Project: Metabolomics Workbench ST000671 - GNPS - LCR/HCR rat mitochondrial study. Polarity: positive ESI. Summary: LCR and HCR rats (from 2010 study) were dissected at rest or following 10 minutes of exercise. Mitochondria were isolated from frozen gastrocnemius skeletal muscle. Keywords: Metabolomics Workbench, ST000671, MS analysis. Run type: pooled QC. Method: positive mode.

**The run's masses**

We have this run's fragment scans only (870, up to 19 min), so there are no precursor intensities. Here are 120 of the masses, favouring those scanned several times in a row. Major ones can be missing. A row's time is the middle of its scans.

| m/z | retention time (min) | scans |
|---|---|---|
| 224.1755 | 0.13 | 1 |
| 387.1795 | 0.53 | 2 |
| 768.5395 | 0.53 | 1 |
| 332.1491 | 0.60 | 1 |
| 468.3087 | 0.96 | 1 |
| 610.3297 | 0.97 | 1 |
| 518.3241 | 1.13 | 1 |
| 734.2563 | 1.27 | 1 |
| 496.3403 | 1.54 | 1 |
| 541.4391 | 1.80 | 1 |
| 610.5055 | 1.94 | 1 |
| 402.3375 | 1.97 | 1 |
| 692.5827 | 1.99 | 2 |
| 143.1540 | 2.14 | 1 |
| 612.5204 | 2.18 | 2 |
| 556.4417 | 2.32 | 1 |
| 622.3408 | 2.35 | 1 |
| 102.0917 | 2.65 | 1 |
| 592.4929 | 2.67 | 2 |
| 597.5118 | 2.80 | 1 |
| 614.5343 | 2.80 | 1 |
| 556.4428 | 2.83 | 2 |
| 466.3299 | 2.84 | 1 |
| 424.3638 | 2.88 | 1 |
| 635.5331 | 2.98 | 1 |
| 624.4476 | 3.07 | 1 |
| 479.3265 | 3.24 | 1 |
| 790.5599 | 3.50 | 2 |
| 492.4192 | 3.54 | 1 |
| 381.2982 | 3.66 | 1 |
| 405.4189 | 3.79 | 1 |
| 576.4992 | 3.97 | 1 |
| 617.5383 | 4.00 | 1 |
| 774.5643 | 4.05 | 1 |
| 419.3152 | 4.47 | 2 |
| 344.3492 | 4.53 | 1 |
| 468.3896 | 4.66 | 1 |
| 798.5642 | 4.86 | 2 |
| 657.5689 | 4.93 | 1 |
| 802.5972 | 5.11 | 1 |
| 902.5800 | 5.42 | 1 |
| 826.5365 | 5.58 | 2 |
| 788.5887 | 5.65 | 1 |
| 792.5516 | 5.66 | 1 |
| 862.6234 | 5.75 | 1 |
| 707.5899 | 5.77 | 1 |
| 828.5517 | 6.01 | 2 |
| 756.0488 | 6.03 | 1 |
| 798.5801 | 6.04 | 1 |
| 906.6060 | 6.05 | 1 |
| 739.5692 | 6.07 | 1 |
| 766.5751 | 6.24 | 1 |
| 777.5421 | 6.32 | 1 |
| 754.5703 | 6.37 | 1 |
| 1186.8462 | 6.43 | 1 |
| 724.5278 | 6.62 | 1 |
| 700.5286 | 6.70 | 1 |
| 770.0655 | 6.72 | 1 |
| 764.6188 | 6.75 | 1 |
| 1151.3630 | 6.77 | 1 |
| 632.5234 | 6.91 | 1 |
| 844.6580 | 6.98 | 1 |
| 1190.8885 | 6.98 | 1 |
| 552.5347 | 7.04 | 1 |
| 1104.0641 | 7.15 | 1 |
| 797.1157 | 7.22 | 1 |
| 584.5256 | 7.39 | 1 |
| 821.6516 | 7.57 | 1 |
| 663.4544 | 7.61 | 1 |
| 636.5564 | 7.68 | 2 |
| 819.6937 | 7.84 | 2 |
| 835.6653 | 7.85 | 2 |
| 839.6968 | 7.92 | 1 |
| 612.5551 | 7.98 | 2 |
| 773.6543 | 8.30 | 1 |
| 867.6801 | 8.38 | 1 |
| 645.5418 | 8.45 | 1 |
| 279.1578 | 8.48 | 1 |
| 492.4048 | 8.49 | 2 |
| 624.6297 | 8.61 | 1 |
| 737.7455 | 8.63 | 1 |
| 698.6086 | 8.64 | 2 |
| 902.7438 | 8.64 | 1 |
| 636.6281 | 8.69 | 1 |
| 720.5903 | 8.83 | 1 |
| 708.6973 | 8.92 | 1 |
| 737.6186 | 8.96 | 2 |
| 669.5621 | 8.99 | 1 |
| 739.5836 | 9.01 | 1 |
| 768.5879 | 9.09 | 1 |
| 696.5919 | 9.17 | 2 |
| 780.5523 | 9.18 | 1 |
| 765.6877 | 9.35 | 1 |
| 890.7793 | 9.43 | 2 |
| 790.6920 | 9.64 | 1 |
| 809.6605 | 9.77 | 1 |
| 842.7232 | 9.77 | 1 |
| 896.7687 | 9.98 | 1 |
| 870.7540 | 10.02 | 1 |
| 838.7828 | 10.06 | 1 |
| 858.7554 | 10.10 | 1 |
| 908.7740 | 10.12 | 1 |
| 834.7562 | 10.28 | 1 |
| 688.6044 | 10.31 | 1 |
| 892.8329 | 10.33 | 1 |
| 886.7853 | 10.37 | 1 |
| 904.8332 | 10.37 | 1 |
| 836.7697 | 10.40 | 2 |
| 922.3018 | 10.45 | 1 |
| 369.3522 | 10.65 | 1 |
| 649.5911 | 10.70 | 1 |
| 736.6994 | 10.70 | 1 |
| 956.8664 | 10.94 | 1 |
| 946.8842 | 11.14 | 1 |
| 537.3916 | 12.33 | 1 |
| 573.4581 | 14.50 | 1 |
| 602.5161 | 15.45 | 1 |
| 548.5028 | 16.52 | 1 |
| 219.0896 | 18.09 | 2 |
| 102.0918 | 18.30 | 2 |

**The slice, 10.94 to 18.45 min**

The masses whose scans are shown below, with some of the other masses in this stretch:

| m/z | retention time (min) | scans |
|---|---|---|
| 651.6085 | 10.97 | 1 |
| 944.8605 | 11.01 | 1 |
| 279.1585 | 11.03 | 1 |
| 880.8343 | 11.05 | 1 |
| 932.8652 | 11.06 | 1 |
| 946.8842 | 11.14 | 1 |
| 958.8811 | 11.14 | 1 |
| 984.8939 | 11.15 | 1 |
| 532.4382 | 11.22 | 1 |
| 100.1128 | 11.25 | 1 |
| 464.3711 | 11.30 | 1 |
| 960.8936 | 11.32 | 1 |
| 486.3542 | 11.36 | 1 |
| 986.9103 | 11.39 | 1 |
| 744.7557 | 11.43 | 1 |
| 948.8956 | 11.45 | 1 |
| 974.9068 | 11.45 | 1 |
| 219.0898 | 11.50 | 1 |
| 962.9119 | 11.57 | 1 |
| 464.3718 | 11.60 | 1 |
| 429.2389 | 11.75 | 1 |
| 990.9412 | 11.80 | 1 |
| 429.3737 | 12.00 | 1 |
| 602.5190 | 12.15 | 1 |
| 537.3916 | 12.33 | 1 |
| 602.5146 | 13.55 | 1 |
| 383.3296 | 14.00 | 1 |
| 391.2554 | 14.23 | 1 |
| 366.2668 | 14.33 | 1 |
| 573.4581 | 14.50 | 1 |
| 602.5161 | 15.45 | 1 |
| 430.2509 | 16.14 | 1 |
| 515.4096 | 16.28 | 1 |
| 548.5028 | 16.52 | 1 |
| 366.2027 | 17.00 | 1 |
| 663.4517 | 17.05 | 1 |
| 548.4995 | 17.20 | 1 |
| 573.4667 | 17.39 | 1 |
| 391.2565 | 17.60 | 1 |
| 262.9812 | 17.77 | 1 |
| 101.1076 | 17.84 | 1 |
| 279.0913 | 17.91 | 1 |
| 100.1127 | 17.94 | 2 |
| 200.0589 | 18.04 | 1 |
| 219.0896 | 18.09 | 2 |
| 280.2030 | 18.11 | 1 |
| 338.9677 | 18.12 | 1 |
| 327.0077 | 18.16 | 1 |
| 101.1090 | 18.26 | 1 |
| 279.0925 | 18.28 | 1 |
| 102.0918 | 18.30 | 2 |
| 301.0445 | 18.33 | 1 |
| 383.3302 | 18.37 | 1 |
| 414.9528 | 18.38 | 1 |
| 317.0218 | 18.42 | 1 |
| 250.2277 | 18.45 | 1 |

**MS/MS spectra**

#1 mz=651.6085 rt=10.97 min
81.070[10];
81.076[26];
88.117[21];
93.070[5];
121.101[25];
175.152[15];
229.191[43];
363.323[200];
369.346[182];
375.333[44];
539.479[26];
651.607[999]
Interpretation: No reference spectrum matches. No confident formula. By mass alone: 121.101 C9H13+, 81.070 C6H9+.

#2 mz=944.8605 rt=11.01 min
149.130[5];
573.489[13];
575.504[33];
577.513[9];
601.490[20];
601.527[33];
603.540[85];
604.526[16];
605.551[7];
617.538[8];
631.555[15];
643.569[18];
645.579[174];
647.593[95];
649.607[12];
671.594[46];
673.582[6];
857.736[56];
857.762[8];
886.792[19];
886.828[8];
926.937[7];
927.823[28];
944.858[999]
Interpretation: Fragments: 886.828 C57H108NO5+, 886.792 C56H104NO6+, 645.579 C42H77O4+, 643.569 C42H75O4+, 575.504 C37H67O4+, 573.489 C37H65O4+. [M+NH4]+ of TG 57:3, C60H110O6 (rule-based lipid annotation).

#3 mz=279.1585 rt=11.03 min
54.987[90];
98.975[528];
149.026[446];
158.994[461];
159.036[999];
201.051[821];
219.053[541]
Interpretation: Reads as calcium adduct ion (CaC10H27N2O4+).

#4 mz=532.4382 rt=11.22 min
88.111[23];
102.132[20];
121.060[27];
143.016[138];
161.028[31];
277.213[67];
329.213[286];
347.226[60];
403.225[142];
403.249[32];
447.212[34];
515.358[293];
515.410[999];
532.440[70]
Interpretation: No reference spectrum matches. Formula candidates: C33H58NO4+, score 0.24.

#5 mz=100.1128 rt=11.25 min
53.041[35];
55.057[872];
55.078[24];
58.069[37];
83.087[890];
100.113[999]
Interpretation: The ion is C6H14N+.

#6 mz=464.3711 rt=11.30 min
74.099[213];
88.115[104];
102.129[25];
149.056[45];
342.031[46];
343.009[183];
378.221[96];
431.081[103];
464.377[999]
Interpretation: Best ion formula, uncertain: C28H50NO4+. This scan alone may not settle the call.

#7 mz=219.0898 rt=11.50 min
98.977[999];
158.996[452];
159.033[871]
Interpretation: Reads as metal adduct ion.

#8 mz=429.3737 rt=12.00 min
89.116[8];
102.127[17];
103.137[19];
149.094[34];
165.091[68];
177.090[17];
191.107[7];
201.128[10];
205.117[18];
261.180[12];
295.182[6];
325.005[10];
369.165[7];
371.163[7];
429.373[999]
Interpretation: Fragment formulas: 201.128 C14H17O+, 191.107 C12H15O2+, 165.091 C10H13O2+. The ion is C29H49O2+.

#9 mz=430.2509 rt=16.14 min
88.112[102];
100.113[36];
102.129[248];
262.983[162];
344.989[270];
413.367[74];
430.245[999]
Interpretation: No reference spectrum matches. No confident formula. By mass alone: 100.113 C6H14N+, 88.112 C5H14N+.

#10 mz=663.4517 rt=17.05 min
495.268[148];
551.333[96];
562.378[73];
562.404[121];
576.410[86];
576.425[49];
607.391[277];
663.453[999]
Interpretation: Fragments: 607.391 C38H56O4P+, 551.333 C34H48O4P+, 495.268 C30H40O4P+. Tentatively Tris(2,4-di-tert-butylphenyl)phosphate, CC(C)(C)c1ccc(OP(=O)(Oc2ccc(C(C)(C)C)cc2C(C)(C)C)Oc2ccc(C(C)(C)C)cc2C(C)(C)C)c(C(C)(C)C)c1 or a related isomer (C42H63O4P, [M+H]+). Class: Organic phosphoric acids and derivatives.
Possible structures for C42H63O4P [M+H]+ (probability): Tris(2,4-di-tert-butylphenyl)phosphate, CC(C)(C)c1ccc(OP(=O)(Oc2ccc(C(C)(C)C)cc2C(C)(C)C)Oc2ccc(C(C)(C)C)cc2C(C)(C)C)c(C(C)(C)C)c1, p=23% | tris(3,5-ditert-butylphenyl) phosphate, CC(C)(C)c1cc(OP(=O)(Oc2cc(C(C)(C)C)cc(C(C)(C)C)c2)Oc2cc(C(C)(C)C)cc(C(C)(C)C)c2)cc(C(C)(C)C)c1, p=8% | tris(2,5-ditert-butylphenyl) phosphate, CC(C)(C)c1ccc(C(C)(C)C)c(OP(=O)(Oc2cc(C(C)(C)C)ccc2C(C)(C)C)Oc2cc(C(C)(C)C)ccc2C(C)(C)C)c1, p=6% | tris(3,4-ditert-butylphenyl) phosphate, CC(C)(C)c1ccc(OP(=O)(Oc2ccc(C(C)(C)C)c(C(C)(C)C)c2)Oc2ccc(C(C)(C)C)c(C(C)(C)C)c2)cc1C(C)(C)C, p=5% | tris(2,3-ditert-butylphenyl) phosphate, CC(C)(C)c1cccc(OP(=O)(Oc2cccc(C(C)(C)C)c2C(C)(C)C)Oc2cccc(C(C)(C)C)c2C(C)(C)C)c1C(C)(C)C, p=4% | not listed, p=54%

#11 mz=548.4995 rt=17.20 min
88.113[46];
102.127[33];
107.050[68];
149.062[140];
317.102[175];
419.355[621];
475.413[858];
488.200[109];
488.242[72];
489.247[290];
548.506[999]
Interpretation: Fragment formulas: 475.413 C31H55O3+, 419.355 C27H47O3+. Likely Irganox 1076, CCCCCCCCCCCCCCCCCCOC(=O)CCc1cc(C(C)(C)C)c(O)c(C(C)(C)C)c1 or a close isomer (C35H62O3, [M+NH4]+). Class: Fatty Acyls.
Possible structures for C35H62O3 [M+NH4]+ (probability): Irganox 1076, CCCCCCCCCCCCCCCCCCOC(=O)CCc1cc(C(C)(C)C)c(O)c(C(C)(C)C)c1, p=36% | octadecyl 3-(2,3-ditert-butyl-4-hydroxyphenyl)propanoate, CCCCCCCCCCCCCCCCCCOC(=O)CCc1ccc(O)c(C(C)(C)C)c1C(C)(C)C, p=3% | not listed, p=61%

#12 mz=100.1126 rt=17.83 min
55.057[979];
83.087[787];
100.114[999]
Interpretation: The ion is C6H14N+.

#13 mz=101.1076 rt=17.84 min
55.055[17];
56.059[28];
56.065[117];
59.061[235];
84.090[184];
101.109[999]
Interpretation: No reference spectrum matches. No confident formula. Mass differences fit C3H6 to 59.061. By mass alone: 59.061 C2H7N2+, 55.055 C4H7+.

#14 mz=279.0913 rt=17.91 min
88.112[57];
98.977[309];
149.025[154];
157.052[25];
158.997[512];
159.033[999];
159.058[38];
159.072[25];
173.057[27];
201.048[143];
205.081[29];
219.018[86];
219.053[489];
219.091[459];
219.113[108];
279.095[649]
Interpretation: Reads as metal adduct ion.

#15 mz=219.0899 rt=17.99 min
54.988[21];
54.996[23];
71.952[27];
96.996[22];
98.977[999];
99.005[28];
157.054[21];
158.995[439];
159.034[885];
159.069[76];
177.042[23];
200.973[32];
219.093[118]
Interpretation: Reads as metal adduct ion.

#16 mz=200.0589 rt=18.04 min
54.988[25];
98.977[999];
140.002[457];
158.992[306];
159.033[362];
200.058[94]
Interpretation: Reads as calcium adduct ion (CaC7H14NO3+).

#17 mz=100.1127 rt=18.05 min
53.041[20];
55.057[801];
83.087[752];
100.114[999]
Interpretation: The ion is C6H14N+.

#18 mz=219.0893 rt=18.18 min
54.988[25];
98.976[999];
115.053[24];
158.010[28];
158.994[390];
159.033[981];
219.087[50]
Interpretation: Reads as metal adduct ion.

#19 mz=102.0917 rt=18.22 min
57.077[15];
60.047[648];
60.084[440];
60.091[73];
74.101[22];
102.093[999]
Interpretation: Best ion formula, uncertain: C5H12NO+.

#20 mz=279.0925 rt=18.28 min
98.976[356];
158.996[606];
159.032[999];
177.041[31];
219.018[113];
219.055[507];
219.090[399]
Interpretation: Reads as metal adduct ion.

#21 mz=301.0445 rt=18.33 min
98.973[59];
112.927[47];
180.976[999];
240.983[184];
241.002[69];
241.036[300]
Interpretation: Reads as inorganic or metal-containing ion.

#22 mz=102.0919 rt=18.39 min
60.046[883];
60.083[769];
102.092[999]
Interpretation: Best ion formula, uncertain: C5H12NO+.

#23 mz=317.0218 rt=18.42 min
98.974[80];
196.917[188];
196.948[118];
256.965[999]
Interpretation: Reads as inorganic or metal-containing ion.

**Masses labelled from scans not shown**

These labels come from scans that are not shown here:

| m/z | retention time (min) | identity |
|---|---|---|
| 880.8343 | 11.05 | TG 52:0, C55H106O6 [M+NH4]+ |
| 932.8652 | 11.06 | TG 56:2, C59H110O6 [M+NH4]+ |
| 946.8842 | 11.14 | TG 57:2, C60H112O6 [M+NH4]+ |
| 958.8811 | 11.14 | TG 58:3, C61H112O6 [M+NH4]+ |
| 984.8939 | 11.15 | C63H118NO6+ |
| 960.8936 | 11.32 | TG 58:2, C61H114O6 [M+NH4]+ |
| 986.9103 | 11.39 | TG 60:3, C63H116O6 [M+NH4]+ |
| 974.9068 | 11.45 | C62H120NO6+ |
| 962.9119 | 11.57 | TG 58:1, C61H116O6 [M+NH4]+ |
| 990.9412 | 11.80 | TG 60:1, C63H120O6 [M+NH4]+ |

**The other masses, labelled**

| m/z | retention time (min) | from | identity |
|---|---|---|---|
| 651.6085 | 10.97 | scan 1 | unknown |
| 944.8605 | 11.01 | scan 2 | TG 57:3, C60H110O6 [M+NH4]+ |
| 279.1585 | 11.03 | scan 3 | probably a calcium adduct ion |
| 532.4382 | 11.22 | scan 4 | unknown |
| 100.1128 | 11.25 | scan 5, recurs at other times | probably C6H14N+ (perhaps background, or a peak's tail) |
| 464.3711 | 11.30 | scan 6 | tentatively C28H50NO4+ |
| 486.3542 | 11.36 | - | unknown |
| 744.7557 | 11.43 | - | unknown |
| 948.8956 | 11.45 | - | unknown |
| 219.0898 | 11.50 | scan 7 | probably a metal adduct ion |
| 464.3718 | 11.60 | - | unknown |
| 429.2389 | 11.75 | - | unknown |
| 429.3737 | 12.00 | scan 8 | probably C29H49O2+ |
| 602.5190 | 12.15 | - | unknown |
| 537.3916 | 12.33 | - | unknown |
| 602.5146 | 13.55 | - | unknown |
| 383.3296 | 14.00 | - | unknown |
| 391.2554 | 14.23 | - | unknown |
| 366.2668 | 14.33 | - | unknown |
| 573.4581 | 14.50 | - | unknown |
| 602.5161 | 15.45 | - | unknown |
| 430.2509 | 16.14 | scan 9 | unknown |
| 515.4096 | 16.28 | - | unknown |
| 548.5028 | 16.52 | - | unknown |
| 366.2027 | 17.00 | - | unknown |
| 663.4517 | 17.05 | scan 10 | tentatively Tris(2,4-di-tert-butylphenyl)phosphate or an isomer, C42H63O4P [M+H]+, usually a lab contaminant |
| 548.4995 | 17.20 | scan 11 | likely Irganox 1076 or an isomer, C35H62O3 [M+NH4]+, usually a lab contaminant |
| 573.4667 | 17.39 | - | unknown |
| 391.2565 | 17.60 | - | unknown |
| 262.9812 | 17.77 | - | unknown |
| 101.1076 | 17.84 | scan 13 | unknown |
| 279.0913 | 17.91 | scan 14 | probably a metal adduct ion |
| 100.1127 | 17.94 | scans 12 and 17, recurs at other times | probably C6H14N+ (perhaps background, or a peak's tail) |
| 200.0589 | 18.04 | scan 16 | probably a calcium adduct ion |
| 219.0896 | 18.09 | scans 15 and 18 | probably a metal adduct ion |
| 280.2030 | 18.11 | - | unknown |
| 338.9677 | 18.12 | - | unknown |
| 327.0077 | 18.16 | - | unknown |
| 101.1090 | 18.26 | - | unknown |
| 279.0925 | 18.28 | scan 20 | probably a metal adduct ion |
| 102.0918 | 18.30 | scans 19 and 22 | tentatively C5H12NO+ |
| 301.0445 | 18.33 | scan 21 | probably an inorganic or metal-containing ion |
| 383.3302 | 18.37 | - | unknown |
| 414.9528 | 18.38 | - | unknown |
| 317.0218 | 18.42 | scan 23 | probably an inorganic or metal-containing ion |
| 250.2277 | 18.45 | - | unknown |